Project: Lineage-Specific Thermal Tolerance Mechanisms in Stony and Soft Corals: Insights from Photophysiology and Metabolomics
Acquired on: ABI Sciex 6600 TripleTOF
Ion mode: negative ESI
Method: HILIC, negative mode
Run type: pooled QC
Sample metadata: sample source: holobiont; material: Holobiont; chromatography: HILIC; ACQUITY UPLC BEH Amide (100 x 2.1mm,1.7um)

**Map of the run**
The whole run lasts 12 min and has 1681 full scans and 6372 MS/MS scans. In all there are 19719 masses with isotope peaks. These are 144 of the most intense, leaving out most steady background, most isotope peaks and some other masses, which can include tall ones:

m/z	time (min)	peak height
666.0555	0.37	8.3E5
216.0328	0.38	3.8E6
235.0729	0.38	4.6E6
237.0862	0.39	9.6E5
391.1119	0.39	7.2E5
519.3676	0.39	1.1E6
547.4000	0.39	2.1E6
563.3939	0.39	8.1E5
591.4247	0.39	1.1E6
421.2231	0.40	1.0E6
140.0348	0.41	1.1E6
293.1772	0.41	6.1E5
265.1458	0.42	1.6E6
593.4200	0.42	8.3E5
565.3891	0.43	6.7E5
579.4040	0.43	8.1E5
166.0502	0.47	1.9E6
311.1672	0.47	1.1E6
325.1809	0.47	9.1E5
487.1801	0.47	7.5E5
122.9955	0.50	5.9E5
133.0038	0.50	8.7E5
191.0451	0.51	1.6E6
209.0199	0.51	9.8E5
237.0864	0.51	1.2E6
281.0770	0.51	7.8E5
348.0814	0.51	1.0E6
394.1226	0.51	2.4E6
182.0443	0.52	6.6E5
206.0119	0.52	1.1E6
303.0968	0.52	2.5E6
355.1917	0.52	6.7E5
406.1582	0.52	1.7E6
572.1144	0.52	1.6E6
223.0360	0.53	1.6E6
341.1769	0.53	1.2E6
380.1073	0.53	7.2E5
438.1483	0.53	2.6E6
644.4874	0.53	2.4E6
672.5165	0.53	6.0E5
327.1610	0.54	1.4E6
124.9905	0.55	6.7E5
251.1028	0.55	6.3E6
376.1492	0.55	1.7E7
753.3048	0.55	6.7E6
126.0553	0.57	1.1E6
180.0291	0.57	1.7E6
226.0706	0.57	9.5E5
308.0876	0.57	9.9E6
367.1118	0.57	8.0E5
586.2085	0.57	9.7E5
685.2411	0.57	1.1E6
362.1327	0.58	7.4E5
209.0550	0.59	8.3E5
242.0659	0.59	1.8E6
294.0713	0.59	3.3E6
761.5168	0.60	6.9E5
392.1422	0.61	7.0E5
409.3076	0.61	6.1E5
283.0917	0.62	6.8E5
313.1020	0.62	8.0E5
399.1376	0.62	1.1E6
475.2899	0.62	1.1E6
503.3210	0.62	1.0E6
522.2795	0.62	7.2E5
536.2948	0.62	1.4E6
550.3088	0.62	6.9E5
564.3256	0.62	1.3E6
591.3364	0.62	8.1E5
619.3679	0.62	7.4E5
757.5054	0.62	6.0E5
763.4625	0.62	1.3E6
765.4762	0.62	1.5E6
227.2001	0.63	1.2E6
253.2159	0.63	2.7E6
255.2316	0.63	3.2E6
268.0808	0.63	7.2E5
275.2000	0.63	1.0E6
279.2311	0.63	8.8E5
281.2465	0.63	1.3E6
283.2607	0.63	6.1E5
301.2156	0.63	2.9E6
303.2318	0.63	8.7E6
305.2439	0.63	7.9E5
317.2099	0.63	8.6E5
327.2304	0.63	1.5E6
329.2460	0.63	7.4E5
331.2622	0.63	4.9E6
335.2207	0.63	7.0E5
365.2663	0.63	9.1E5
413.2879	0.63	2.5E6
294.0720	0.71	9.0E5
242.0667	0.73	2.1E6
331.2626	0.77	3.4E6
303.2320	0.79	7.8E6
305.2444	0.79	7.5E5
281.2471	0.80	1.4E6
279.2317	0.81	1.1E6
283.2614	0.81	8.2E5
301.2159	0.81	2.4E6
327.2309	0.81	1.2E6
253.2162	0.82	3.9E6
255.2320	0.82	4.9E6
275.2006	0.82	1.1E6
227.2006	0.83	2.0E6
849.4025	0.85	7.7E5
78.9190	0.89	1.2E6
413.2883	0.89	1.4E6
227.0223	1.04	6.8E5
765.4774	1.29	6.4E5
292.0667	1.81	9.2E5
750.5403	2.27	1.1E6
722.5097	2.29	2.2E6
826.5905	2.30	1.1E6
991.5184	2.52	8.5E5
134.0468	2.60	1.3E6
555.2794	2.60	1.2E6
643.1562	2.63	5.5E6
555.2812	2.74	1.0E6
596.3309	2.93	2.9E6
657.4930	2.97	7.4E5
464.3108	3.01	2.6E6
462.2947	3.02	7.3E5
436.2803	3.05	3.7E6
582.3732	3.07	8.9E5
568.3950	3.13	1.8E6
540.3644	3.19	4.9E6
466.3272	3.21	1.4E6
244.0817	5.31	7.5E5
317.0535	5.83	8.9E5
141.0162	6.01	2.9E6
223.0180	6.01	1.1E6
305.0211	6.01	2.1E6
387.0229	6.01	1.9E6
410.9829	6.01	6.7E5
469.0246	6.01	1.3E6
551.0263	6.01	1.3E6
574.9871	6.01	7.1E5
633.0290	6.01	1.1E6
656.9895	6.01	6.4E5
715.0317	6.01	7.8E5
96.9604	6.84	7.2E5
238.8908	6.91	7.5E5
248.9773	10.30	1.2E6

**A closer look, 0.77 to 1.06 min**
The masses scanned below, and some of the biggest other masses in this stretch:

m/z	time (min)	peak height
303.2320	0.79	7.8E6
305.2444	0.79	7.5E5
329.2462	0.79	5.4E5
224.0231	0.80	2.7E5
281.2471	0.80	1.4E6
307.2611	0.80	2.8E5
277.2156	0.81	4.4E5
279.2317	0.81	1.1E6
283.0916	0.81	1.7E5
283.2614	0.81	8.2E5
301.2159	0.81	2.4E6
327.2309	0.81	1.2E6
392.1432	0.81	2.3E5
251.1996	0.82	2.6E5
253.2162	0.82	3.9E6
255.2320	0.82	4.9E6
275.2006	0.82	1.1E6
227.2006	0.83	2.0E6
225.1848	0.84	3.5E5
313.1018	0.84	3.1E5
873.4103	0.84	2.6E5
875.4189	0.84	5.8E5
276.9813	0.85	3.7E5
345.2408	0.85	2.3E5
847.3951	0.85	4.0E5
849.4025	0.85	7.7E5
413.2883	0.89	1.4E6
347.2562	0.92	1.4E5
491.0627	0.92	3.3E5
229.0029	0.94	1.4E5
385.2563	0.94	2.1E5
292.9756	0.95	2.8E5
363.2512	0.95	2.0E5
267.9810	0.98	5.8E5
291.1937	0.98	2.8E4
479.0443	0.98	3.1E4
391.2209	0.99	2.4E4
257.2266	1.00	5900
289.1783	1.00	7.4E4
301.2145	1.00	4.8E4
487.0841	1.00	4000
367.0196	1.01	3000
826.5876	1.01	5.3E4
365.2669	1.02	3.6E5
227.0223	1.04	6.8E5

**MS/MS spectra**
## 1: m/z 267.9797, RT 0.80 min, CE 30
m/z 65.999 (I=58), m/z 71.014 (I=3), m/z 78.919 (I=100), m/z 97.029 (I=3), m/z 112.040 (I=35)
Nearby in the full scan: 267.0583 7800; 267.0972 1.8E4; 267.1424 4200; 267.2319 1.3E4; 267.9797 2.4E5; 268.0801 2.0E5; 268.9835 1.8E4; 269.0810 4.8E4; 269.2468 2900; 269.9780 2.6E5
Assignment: Reads as inorganic or metal-containing ion. (p = 0.80)

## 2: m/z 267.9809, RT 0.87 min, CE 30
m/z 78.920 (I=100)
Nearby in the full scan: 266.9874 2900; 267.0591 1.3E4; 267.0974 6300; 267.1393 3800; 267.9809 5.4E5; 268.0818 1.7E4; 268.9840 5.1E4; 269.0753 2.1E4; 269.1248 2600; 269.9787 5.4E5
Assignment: Reads as inorganic or metal-containing ion. (p = 0.80)

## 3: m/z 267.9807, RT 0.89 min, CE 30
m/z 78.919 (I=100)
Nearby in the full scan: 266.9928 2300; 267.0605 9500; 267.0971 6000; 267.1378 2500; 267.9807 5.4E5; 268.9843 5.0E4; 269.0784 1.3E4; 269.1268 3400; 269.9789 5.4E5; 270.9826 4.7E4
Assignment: Reads as inorganic or metal-containing ion. (p = 0.80)

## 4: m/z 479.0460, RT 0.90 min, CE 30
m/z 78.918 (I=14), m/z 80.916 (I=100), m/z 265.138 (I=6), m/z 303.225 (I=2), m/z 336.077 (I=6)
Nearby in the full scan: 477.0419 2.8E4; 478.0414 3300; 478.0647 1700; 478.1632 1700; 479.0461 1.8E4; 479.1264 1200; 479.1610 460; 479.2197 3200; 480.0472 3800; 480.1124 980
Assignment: Reads as inorganic or metal-containing ion. This scan alone may not settle the call. (p = 0.78)

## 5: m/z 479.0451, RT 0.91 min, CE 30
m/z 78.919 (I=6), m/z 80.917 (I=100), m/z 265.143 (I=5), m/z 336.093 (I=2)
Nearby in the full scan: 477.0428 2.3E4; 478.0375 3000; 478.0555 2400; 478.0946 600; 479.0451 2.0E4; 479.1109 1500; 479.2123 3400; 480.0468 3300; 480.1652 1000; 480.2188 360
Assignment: Reads as inorganic or metal-containing ion. This scan alone may not settle the call. (p = 0.77)

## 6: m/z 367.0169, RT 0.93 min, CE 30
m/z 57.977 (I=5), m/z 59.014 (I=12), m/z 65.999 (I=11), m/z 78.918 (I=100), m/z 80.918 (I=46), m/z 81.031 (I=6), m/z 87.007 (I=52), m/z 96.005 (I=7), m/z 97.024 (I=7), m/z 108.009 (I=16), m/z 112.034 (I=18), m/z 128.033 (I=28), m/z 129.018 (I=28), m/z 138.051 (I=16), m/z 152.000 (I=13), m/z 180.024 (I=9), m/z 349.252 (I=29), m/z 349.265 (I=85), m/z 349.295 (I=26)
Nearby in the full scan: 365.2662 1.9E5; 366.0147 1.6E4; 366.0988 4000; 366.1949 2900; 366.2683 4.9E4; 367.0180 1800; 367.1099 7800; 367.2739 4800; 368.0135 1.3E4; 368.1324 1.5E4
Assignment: Low-mass fragments fit 87.007 C3H3O3-, 59.014 C2H3O2-. Formula: undetermined. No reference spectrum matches. The spectrum may be mixed.

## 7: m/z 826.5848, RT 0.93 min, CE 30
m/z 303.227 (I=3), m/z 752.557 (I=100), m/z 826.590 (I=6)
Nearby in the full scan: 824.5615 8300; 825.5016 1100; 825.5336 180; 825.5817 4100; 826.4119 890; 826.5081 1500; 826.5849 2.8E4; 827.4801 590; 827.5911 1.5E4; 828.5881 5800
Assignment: Ion formula probably C46H83NO9P-. The selected precursor is its M+2 isotope peak. (p = 0.77)

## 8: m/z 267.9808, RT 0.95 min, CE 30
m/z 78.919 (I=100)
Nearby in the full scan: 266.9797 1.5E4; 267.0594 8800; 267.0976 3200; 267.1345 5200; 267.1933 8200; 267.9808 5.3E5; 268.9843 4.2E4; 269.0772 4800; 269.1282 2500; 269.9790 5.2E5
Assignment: Reads as inorganic or metal-containing ion. This scan alone may not settle the call. (p = 0.78)

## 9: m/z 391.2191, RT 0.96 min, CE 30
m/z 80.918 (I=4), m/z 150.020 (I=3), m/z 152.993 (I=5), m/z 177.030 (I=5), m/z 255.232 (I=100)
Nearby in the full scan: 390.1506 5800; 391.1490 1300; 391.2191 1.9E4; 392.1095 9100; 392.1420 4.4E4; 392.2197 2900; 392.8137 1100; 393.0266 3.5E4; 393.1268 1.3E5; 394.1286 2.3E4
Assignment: Formula candidates: C16H31N4O7-, score 0.18. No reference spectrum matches.

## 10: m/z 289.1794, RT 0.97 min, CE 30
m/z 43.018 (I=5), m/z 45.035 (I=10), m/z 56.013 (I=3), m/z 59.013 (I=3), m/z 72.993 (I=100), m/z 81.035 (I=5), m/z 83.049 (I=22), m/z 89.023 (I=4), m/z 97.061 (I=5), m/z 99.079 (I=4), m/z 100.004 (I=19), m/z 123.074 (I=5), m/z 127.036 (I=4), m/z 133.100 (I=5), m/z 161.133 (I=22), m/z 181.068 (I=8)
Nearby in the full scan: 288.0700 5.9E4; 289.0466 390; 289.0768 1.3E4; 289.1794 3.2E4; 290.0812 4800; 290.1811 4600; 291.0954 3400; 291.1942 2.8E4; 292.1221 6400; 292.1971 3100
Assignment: The ion is C18H25O3-. This scan alone may not settle the call. (p = 0.94)

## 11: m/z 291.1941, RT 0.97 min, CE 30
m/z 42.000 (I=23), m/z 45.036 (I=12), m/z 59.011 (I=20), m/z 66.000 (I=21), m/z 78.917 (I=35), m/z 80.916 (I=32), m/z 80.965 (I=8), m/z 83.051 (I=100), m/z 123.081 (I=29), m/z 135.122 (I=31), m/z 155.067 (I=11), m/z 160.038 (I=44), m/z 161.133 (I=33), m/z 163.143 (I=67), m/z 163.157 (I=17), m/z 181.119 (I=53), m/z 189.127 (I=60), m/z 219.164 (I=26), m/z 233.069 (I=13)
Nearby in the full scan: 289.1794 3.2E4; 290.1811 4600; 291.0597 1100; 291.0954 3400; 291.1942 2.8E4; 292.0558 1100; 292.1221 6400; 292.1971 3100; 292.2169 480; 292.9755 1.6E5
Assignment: Ion formula probably C18H27O3-. This scan alone may not settle the call. Some main peaks are unassigned, so the spectrum may be mixed.

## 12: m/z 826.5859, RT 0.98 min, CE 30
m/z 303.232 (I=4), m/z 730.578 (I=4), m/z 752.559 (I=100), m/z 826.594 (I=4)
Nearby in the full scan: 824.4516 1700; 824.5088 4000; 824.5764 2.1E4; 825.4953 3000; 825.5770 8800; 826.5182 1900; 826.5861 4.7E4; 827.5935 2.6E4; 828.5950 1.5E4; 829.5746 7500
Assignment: Likely the lipid PC O-36:4 (C44H82NO7P, [M+CH3COO]-). (p = 0.87)

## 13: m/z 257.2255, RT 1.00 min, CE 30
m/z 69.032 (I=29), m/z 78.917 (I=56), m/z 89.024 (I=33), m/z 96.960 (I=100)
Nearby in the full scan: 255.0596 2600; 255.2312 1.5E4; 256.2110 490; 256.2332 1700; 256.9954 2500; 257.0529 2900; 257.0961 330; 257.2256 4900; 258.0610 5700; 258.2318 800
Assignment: Ion formula probably C19H29-. Possibly formed in the source. Some main peaks are unassigned, so the spectrum may be mixed. The spectrum may be mixed.

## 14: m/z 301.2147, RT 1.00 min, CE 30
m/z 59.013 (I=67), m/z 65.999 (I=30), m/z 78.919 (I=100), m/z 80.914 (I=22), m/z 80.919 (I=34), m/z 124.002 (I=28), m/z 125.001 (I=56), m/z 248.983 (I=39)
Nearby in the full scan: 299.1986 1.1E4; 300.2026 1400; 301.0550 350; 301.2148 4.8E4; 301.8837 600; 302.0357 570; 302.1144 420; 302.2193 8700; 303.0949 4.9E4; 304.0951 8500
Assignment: Ion formula probably C20H29O2-. This scan alone may not settle the call. Some main peaks are unassigned, so the spectrum may be mixed.

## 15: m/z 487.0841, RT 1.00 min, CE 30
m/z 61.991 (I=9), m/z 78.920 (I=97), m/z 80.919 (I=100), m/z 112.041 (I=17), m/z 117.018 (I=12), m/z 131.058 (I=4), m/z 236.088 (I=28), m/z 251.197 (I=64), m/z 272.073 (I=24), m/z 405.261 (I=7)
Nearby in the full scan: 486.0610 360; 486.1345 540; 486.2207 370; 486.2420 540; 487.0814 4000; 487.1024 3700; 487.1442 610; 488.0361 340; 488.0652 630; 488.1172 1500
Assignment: Reads as inorganic or metal-containing ion. (p = 0.80) The spectrum may be mixed.

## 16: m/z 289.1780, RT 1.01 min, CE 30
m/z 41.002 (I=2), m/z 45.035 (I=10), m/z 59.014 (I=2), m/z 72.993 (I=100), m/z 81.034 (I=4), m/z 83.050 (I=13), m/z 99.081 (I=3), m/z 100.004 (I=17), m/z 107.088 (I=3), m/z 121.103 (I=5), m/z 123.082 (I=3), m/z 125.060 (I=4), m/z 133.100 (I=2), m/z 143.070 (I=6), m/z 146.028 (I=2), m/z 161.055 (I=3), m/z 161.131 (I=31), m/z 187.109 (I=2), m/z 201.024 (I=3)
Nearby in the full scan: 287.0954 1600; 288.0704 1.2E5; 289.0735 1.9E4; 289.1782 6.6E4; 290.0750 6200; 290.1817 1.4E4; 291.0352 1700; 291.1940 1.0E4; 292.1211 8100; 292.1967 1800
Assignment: The ion is C18H25O3-. This scan alone may not settle the call. (p = 0.94)

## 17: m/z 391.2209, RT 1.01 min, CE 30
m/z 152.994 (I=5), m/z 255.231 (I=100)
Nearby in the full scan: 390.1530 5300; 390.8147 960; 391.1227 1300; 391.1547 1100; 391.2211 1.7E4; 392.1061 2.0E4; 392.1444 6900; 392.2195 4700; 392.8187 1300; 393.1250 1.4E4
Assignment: Formula candidates: C21H31N2O5-, score 0.11. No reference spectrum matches.

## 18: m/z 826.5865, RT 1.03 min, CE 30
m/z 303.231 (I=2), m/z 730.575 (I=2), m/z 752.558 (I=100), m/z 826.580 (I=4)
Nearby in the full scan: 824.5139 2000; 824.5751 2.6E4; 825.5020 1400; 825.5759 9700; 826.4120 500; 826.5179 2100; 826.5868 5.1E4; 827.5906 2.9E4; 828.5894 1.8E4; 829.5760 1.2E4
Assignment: Likely the lipid PC O-36:4 (C44H82NO7P, [M+CH3COO]-). (p = 0.87)

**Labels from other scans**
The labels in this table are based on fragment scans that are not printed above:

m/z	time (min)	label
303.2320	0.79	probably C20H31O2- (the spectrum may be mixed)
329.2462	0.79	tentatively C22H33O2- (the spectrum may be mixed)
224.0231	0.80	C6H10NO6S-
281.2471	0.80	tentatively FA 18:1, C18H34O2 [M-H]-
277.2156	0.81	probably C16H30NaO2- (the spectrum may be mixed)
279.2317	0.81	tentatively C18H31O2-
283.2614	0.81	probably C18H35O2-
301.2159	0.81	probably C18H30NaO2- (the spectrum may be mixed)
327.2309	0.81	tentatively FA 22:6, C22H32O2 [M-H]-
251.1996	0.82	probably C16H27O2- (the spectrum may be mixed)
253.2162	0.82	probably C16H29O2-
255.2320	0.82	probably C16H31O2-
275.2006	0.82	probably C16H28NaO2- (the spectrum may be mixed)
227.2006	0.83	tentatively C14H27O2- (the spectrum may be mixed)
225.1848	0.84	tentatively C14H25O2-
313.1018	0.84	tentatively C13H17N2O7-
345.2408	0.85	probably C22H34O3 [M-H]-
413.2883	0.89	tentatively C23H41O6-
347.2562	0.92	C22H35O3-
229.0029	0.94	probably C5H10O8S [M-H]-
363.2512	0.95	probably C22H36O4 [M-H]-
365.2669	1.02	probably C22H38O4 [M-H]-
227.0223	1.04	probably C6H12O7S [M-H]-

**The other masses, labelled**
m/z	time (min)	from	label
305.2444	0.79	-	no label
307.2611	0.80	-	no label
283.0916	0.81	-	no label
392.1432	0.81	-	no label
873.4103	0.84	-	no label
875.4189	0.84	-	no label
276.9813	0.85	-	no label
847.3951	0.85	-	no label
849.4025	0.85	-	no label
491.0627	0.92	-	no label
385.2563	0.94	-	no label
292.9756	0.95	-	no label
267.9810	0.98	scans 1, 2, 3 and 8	probably an inorganic or metal-containing ion
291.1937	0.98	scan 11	tentatively C18H27O3- (the spectrum may be mixed)
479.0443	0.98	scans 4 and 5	probably an inorganic or metal-containing ion
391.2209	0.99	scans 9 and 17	no label
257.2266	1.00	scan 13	tentatively C19H29- (the spectrum may be mixed)
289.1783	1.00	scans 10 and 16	probably C18H25O3-
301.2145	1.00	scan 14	tentatively C20H29O2- (the spectrum may be mixed)
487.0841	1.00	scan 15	probably an inorganic or metal-containing ion
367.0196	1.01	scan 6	no label
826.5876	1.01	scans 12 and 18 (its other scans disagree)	likely PC O-36:4, C44H82NO7P [M+CH3COO]-